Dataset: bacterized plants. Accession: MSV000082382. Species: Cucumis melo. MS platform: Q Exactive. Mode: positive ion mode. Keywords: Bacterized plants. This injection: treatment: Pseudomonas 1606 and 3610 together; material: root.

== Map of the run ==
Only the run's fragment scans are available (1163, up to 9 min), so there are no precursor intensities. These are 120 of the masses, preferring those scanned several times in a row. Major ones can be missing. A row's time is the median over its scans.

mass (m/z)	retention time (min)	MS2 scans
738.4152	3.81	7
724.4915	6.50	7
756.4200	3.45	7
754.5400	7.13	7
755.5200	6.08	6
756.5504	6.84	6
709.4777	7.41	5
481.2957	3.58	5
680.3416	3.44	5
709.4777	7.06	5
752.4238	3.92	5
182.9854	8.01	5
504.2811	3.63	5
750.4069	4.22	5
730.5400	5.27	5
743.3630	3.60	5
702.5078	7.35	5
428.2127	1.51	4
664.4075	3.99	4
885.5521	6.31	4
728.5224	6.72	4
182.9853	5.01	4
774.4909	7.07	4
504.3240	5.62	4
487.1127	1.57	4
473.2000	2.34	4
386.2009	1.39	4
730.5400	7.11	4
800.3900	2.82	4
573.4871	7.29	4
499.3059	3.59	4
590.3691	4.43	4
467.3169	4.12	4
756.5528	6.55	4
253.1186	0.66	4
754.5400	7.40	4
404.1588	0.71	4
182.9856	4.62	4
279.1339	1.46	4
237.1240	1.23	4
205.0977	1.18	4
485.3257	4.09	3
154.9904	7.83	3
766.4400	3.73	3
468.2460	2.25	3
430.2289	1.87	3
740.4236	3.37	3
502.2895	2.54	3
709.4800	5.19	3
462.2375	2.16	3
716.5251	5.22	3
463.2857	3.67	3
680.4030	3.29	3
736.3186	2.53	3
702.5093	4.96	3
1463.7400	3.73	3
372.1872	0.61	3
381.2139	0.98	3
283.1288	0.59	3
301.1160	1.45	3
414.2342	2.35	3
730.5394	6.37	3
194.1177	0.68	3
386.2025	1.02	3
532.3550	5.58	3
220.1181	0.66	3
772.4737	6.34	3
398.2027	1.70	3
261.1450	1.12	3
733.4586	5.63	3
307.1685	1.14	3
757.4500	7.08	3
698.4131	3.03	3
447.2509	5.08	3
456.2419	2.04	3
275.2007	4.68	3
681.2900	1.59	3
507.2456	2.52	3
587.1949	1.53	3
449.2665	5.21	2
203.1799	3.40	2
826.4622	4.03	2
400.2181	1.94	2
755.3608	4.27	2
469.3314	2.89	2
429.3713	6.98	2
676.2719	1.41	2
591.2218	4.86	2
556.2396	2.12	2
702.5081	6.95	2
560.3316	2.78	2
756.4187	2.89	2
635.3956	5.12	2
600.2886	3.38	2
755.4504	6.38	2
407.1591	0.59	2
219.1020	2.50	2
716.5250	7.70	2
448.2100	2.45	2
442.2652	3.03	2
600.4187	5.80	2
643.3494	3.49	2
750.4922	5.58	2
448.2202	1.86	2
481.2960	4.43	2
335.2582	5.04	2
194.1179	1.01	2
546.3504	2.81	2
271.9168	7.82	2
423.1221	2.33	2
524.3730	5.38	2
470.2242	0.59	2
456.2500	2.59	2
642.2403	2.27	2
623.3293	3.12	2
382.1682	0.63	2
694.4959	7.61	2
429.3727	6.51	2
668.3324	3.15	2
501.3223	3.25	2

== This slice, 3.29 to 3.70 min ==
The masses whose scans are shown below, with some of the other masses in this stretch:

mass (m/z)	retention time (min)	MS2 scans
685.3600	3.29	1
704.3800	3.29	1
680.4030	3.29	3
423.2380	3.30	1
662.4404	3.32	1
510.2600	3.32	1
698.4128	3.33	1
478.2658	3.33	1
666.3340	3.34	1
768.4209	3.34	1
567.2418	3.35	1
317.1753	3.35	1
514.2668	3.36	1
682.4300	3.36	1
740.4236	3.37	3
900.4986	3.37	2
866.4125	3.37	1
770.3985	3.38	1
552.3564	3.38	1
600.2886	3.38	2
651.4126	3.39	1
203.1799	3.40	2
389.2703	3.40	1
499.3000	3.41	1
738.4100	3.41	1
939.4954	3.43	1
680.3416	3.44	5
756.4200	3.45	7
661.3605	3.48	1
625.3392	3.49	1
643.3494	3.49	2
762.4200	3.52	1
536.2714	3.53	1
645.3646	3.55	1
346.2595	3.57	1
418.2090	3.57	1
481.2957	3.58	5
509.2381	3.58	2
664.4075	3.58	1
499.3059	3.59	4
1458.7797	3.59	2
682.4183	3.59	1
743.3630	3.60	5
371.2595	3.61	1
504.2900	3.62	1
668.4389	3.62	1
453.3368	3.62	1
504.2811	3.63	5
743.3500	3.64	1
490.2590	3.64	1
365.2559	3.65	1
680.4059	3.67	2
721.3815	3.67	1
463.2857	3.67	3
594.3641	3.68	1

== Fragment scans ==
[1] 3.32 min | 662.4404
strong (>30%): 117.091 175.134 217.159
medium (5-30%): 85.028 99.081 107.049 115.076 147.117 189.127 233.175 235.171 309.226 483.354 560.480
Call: Small ions: 117.091 C6H13O2+, 115.076 C6H11O2+, 107.049 C7H7O+, 99.081 C6H11O+, 85.028 C4H5O2+. No formula scored well. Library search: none.

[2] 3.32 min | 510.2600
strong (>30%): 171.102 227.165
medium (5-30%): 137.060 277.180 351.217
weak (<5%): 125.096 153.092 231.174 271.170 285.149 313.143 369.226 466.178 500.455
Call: Small ions: 171.102 C9H15O3+. Candidate ion formulas, none certain: C28H36N3O6+, score 0.10. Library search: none.

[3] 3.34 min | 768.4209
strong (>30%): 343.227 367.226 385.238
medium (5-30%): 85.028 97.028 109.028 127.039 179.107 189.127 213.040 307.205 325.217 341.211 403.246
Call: Small ions: 85.028 C4H5O2+. No formula scored well. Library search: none.

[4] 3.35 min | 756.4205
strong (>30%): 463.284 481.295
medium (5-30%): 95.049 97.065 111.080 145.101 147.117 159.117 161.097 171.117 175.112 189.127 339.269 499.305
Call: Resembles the [M+NH4]+ spectrum of Cucurbitacin B 2-O-beta-D-glucoside (CC(=O)OC(C)(C)C=CC(=O)C(C)(O)C1C(O)CC2(C)C3CC=C4C(CC(OC5OC(CO)C(O)C(O)C5O)C(=O)C4(C)C)C3(C)C(=O)CC12C, m/z 738.4059); the precursor differs by +H2O. (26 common, 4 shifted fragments) Ion formula C38H62NO14+. The formula is firmer than the structure.

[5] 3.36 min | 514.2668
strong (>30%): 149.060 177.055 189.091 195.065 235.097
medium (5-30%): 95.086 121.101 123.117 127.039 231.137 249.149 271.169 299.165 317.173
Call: Small ions: 127.039 C6H7O3+, 123.117 C9H15+, 121.101 C9H13+, 95.086 C7H11+. No formula scored well. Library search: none.

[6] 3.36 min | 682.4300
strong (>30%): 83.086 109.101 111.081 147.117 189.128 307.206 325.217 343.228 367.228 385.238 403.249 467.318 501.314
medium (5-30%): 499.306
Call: Small ions: 147.117 C11H15+, 111.081 C7H11O+, 109.101 C8H13+, 83.086 C6H11+. Candidate ion formulas, none certain: C38H61NNaO8+, score 0.10. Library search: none.

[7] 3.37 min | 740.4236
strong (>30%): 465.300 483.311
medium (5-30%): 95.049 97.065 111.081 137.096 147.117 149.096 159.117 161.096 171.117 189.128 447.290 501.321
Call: Assigned ions: 483.311 C30H43O5+, 137.096 C9H13O+, 95.049 C6H7O+. Likely formula C38H58O13 ([M+NH4]+, ion C38H62NO13+). (p = 0.99). Class: Steroids and steroid derivatives.
Structure candidates for C38H58O13 [M+NH4]+, most likely first:
  CC(=O)OC(C)(C)C=CC(=O)C(C)(O)C1C(O)CC2(C)C3CC=C4C(CC(OC5OC(CO)C(O)C(O)C5O)C(O)C4(C)C)C3(C)C(=O)CC12C, p=0.20
  none of these, p=0.80

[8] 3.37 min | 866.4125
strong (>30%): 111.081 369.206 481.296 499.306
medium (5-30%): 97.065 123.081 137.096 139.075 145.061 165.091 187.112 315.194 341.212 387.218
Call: Tentative composition C42H64N3O14S+. (p = 0.61).
Structure candidates for C42H63N3O14S [M+H]+, most likely first:
  CC(=O)OC(C)(C)C(CC(=O)C(C)(O)C1C(O)CC2(C)C3CC=C4C(CC(O)C(=O)C4(C)C)C3(C)C(=O)CC12C)SCC(NC(=O)CCC(N)C(=O)O)C(=O)NCC(=O)O (in silico), p=0.15
  none of these, p=0.85

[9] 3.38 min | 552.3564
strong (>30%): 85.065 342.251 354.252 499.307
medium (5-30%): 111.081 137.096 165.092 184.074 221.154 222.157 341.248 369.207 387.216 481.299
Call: Fragments: 499.307 C30H43O6+, 221.154 C14H21O2+, 111.081 C7H11O+, 85.065 C5H9O+. Likely formula C30H46O8 ([M+NH4]+, ion C30H50NO8+). (p = 0.87)

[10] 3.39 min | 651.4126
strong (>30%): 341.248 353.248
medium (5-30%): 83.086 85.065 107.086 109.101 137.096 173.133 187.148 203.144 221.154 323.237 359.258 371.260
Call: Fragments: 353.248 C24H33O2+, 341.248 C23H33O2+. Likely formula C36H58O10 ([M+H]+, ion C36H59O10+). (p = 0.84)

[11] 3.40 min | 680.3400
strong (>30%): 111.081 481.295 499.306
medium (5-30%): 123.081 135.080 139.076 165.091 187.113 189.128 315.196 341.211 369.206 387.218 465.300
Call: Small ions: 123.081 C8H11O+, 111.081 C7H11O+. Candidate ion formulas, none certain: C45H46NO5+, score 0.10. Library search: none.

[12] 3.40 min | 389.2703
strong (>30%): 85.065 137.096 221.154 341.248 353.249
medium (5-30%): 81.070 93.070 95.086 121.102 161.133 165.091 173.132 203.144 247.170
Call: Assigned product ions: 353.249 C24H33O2+, 341.248 C23H33O2+, 221.154 C14H21O2+, 137.096 C9H13O+, 95.086 C7H11+, 85.065 C5H9O+. Ion formula C24H37O4+; adduct and structure open. (p = 0.97)

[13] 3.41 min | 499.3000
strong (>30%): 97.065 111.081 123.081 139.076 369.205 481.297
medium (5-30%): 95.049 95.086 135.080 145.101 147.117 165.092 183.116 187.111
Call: Small ions: 147.117 C11H15+, 145.101 C11H13+, 123.081 C8H11O+, 111.081 C7H11O+, 97.065 C6H9O+. No formula scored well. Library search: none.

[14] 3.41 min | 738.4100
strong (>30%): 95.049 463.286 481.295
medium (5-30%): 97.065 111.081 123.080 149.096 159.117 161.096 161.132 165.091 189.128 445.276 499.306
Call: Fragments: 481.295 C30H41O5+, 97.065 C6H9O+, 95.049 C6H7O+. Formula C38H56O13, ion [M+NH4]+. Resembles Cucurbitacin B 2-O-beta-D-glucoside (CC(=O)OC(C)(C)C=CC(=O)C(C)(O)C1C(O)CC2(C)C3CC=C4C(CC(OC5OC(CO)C(O)C(O)C5O)C(=O)C4(C)C)C3(C)C(=O)CC12C) but not peak for peak; possibly an isomer.

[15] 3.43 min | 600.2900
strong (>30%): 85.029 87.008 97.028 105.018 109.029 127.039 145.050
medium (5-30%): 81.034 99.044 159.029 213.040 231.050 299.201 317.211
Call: Likely formula C25H42O15 ([M+NH4]+, ion C25H46NO15+). (p = 0.98)

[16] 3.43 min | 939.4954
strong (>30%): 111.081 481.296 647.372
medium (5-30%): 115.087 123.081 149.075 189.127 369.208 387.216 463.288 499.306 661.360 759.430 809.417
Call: Small ions: 123.081 C8H11O+, 115.087 C5H11N2O+, 111.081 C7H11O+. No formula scored well. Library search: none.

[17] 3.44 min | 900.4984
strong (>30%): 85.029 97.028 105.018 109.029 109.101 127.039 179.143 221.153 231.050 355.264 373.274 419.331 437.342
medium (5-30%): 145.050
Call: Likely formula C45H70O17 ([M+NH4]+, ion C45H74NO17+). (p = 0.78)

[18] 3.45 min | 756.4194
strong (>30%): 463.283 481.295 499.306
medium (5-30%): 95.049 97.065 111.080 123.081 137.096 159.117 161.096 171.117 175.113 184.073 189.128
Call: Level 3: related to the [M+NH4]+ ion of Cucurbitacin B 2-O-beta-D-glucoside, CC(=O)OC(C)(C)C=CC(=O)C(C)(O)C1C(O)CC2(C)C3CC=C4C(CC(OC5OC(CO)C(O)C(O)C5O)C(=O)C4(C)C)C3(C)C(=O)CC12C, with +H2O (+18.0106 Da). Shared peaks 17, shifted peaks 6. Ion formula C38H62NO14+. Treat the relationship as a lead only.

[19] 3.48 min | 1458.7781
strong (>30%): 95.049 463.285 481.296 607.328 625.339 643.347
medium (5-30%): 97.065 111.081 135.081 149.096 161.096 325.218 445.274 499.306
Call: [2M+NH4]+ of C38H56O13; a weak lead is Cucurbitacin B 2-O-beta-D-glucoside, CC(=O)OC(C)(C)C=CC(=O)C(C)(O)C1C(O)CC2(C)C3CC=C4C(CC(OC5OC(CO)C(O)C(O)C5O)C(=O)C4(C)C)C3(C)C(=O)CC12C or something close to it. Another ion of the same compound would help confirm this. (p = 0.56)

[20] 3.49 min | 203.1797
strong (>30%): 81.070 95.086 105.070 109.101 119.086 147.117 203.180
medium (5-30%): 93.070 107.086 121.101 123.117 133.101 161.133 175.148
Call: Ion formula C15H23+; adduct and structure open. (p = 1.00)

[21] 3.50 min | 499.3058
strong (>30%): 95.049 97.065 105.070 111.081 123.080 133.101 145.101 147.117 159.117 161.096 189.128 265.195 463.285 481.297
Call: Ion formula C30H43O6+; adduct and structure open. (p = 1.00)

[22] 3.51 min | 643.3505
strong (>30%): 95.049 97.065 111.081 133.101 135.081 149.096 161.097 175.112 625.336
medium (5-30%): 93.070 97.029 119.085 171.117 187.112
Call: Fragment formulas: 161.097 C11H13O+, 135.081 C9H11O+, 97.065 C6H9O+, 95.049 C6H7O+. Ion formula C36H51O10+; adduct and structure open. (p = 0.94)

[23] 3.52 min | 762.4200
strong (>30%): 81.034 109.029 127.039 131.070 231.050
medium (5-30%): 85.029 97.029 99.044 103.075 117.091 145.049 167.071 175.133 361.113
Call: Small ions: 131.070 C6H11O3+, 117.091 C6H13O2+, 109.029 C6H5O2+, 97.029 C5H5O2+, 81.034 C5H5O+. No formula scored well. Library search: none.

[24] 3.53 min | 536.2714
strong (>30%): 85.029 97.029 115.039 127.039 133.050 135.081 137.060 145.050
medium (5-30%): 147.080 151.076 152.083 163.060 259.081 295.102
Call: Tentative composition C24H42NO12+. Another ion of the same compound would help confirm this. (p = 0.61)

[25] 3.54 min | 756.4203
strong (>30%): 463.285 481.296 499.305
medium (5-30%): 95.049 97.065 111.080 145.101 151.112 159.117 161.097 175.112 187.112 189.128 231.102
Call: Assigned product ions: 499.305 C30H43O6+, 95.049 C6H7O+. Level 3: related to the [M+NH4]+ ion of Cucurbitacin B 2-O-beta-D-glucoside, CC(=O)OC(C)(C)C=CC(=O)C(C)(O)C1C(O)CC2(C)C3CC=C4C(CC(OC5OC(CO)C(O)C(O)C5O)C(=O)C4(C)C)C3(C)C(=O)CC12C, with +H2O (+18.0106 Da). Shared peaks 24, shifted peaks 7. Ion formula C38H62NO14+. The scaffold is a hypothesis.

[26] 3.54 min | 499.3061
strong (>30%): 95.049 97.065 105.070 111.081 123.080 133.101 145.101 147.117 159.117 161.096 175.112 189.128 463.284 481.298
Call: Ion formula C30H43O6+; adduct and structure open. (p = 1.00)

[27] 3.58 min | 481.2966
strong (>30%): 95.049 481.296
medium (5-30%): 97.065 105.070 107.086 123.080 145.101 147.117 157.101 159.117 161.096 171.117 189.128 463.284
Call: Ion formula C30H41O5+; adduct and structure open. (p = 1.00) Class: Steroids and steroid derivatives.

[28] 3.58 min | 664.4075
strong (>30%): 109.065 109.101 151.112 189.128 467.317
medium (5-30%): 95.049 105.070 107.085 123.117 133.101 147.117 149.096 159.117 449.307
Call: Likely formula C36H54O10 ([M+NH4]+, ion C36H58NO10+). (p = 0.88)

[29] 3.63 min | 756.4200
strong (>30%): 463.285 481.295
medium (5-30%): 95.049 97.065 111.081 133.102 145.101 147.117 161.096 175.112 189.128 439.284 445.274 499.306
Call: Peaks explained: 499.306 C30H43O6+, 97.065 C6H9O+, 95.049 C6H7O+. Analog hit: Cucurbitacin B 2-O-beta-D-glucoside | CC(=O)OC(C)(C)C=CC(=O)C(C)(O)C1C(O)CC2(C)C3CC=C4C(CC(OC5OC(CO)C(O)C(O)C5O)C(=O)C4(C)C)C3(C)C(=O)CC12C | [M+NH4]+ | delta +18.0106 | +H2O. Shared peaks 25, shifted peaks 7. Ion formula C38H62NO14+. The link is tentative.

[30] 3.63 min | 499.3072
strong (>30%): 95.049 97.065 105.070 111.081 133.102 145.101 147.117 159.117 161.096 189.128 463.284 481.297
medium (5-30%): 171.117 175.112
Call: Fragment formulas: 161.096 C11H13O+, 97.065 C6H9O+, 95.049 C6H7O+. Ion formula C30H43O6+; adduct and structure open. (p = 1.00) Class: Steroids and steroid derivatives.

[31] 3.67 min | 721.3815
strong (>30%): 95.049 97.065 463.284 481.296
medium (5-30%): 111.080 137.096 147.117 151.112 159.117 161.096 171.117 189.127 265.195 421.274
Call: Comes out with scan 19, and the two masses fit one molecule, C38H56O13, as [2M+NH4]+ there and [M+H]+ here. Assigned product ions: 481.296 C30H41O5+, 463.284 C30H39O4+, 97.065 C6H9O+, 95.049 C6H7O+. C38H56O13, seen as [M+H]+. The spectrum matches Cucurbitacin B 2-O-beta-D-glucoside, CC(=O)OC(C)(C)C=CC(=O)C(C)(O)C1C(O)CC2(C)C3CC=C4C(CC(OC5OC(CO)C(O)C(O)C5O)C(=O)C4(C)C)C3(C)C(=O)CC12C (MSI level 2). No standard was run, so an isomer is possible.

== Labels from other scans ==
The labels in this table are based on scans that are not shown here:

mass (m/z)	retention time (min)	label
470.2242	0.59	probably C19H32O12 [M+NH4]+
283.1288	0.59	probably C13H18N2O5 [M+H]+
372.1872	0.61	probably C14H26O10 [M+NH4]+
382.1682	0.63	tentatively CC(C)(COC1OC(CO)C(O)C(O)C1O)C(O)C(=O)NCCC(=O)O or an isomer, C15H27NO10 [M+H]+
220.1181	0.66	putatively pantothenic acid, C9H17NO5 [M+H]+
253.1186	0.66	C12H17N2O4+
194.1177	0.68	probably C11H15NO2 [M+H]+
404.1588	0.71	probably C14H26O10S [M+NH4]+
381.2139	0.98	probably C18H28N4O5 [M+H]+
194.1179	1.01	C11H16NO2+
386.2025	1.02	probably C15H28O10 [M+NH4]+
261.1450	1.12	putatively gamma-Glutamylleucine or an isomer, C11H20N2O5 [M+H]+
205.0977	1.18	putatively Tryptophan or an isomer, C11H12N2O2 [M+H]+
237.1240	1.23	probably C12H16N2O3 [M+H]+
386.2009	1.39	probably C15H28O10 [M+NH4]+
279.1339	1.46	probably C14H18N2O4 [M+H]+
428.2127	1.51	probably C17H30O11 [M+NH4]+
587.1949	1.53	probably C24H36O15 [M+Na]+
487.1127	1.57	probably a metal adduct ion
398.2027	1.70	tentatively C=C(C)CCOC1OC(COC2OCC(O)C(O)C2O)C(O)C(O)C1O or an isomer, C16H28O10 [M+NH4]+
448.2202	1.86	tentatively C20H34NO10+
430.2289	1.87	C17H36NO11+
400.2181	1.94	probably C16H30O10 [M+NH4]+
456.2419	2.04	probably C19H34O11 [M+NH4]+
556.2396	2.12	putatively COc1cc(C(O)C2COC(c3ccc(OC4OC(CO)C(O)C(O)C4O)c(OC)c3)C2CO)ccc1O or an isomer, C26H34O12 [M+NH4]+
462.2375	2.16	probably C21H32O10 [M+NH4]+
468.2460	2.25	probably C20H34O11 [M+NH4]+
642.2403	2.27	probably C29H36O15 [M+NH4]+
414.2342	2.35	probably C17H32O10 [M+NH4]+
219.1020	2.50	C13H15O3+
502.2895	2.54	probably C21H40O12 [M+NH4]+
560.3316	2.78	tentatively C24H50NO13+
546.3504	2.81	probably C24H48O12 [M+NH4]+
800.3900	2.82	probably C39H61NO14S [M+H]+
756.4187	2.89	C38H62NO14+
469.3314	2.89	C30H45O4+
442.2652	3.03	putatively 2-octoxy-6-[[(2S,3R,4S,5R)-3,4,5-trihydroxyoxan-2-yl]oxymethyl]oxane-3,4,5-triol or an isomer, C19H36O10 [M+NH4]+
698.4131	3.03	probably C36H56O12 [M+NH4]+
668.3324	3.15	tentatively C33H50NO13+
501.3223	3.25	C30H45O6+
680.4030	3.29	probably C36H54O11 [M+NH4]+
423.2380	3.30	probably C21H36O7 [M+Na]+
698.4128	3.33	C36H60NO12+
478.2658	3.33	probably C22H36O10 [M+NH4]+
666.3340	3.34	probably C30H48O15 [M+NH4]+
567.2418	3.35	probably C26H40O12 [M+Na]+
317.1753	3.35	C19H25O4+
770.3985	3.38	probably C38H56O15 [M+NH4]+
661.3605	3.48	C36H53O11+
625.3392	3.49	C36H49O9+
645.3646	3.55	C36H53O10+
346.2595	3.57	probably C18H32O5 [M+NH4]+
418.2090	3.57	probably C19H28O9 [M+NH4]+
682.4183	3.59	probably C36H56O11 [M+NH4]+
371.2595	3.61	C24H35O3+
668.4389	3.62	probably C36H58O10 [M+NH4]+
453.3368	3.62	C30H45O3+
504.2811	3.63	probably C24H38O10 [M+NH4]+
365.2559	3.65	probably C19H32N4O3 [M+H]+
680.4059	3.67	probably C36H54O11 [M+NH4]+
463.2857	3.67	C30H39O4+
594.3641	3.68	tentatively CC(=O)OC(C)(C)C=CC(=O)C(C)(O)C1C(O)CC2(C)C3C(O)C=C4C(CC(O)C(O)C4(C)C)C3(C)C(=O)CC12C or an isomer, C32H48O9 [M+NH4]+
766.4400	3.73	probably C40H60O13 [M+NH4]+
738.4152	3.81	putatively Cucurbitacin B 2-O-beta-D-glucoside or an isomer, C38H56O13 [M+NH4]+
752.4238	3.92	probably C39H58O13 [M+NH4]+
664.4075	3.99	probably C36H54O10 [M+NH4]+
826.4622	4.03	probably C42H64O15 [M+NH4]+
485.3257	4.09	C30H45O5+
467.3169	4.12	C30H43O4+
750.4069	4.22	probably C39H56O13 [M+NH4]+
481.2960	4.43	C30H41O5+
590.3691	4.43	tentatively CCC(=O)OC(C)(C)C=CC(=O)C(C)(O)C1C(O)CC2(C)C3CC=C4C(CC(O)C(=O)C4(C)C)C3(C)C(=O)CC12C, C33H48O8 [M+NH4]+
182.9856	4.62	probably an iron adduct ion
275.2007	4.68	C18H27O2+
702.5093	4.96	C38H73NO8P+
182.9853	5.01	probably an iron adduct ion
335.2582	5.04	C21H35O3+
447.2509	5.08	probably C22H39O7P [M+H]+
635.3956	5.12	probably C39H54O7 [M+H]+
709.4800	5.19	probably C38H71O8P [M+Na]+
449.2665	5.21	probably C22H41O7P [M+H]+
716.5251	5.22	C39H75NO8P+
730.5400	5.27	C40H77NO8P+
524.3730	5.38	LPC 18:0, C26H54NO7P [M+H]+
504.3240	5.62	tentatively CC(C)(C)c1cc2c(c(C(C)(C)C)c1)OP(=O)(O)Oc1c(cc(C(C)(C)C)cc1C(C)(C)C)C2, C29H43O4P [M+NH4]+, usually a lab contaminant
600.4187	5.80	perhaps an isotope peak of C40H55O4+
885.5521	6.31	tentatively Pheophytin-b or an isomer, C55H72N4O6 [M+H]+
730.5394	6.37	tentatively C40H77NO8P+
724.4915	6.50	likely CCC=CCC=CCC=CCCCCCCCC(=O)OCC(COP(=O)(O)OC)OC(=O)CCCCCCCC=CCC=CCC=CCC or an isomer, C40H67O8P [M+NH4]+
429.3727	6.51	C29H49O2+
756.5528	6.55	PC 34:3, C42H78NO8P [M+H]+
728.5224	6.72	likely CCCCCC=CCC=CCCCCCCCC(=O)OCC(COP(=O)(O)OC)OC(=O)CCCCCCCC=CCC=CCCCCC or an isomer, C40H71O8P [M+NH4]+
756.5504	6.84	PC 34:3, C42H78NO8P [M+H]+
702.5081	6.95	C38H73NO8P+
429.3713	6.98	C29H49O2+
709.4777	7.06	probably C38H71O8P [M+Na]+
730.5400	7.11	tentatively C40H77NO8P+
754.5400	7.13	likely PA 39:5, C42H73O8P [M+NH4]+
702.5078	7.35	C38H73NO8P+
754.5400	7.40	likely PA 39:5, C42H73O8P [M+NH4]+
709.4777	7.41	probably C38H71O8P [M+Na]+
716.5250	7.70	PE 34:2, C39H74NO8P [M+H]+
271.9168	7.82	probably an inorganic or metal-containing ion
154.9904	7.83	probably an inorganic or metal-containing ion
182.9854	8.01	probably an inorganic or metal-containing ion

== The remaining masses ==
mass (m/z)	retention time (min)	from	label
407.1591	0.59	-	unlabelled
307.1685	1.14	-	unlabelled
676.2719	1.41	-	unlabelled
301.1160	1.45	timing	probably [M+Na]+ of the molecule that gives 279.1339 (C14H18N2O4)
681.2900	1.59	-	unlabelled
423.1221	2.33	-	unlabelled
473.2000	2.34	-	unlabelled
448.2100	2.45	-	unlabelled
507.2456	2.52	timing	probably [M+Na]+ of the molecule that gives 502.2895 (C21H40O12)
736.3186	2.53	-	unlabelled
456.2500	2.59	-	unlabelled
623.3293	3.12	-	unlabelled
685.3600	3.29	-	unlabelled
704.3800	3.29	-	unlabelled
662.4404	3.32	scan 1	unlabelled
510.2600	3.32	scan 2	unlabelled
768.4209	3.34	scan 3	unlabelled
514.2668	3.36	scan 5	unlabelled
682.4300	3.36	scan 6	unlabelled
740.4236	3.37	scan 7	probably C38H58O13 [M+NH4]+
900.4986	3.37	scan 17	probably C45H70O17 [M+NH4]+
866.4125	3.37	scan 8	tentatively C42H64N3O14S+
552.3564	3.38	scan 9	probably C30H46O8 [M+NH4]+
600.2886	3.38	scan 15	probably C25H42O15 [M+NH4]+
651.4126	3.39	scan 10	probably C36H58O10 [M+H]+
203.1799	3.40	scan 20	C15H23+
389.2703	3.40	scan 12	C24H37O4+
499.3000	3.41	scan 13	unlabelled
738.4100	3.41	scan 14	tentatively Cucurbitacin B 2-O-beta-D-glucoside or an isomer, C38H56O13 [M+NH4]+
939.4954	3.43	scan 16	unlabelled
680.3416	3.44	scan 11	unlabelled
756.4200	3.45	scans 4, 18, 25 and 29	C38H62NO14+
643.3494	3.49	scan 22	C36H51O10+
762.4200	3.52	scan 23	unlabelled
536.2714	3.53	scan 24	tentatively C24H42NO12+
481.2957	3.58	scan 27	C30H41O5+
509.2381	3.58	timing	probably [M+Na]+ of the molecule that gives 504.2811 (C24H38O10)
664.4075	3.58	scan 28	probably C36H54O10 [M+NH4]+
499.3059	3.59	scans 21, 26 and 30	C30H43O6+
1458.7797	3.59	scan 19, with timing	probably [2M+NH4]+ of the molecule that gives 721.3815 (putatively Cucurbitacin B 2-O-beta-D-glucoside or an isomer)
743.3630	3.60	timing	probably [M+Na]+ of the molecule that gives 721.3815 (putatively Cucurbitacin B 2-O-beta-D-glucoside or an isomer)
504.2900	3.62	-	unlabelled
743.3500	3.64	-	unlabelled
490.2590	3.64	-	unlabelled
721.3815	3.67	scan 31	putatively Cucurbitacin B 2-O-beta-D-glucoside or an isomer, C38H56O13 [M+H]+
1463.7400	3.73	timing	probably [2M+Na]+ of the molecule that gives 721.3815 (putatively Cucurbitacin B 2-O-beta-D-glucoside or an isomer)
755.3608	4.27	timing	probably [M+Na]+ of the molecule that gives 750.4069 (C39H56O13)
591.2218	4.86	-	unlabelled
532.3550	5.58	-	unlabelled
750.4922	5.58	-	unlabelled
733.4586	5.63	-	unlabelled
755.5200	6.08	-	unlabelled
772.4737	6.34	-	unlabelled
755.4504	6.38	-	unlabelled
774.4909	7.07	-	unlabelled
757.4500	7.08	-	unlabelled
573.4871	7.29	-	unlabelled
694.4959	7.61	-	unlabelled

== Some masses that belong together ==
- At 1.46 min, 2 masses probably come from one molecule, C14H18N2O4: 279.1339 [M+H]+ and 301.1160 [M+Na]+.
- At 2.54 min, 2 masses probably come from one molecule, C21H40O12: 502.2895 [M+NH4]+ and 507.2456 [M+Na]+.
- At 3.63 min, 2 masses probably come from one molecule, C24H38O10: 504.2811 [M+NH4]+ and 509.2381 [M+Na]+.
- At 3.67 min, 4 masses probably come from one molecule, putatively Cucurbitacin B 2-O-beta-D-glucoside or an isomer (C38H56O13): 721.3815 [M+H]+, 743.3630 [M+Na]+, 1463.7400 [2M+Na]+ and 1458.7797 [2M+NH4]+.
- At 4.22 min, 2 masses probably come from one molecule, C39H56O13: 750.4069 [M+NH4]+ and 755.3608 [M+Na]+.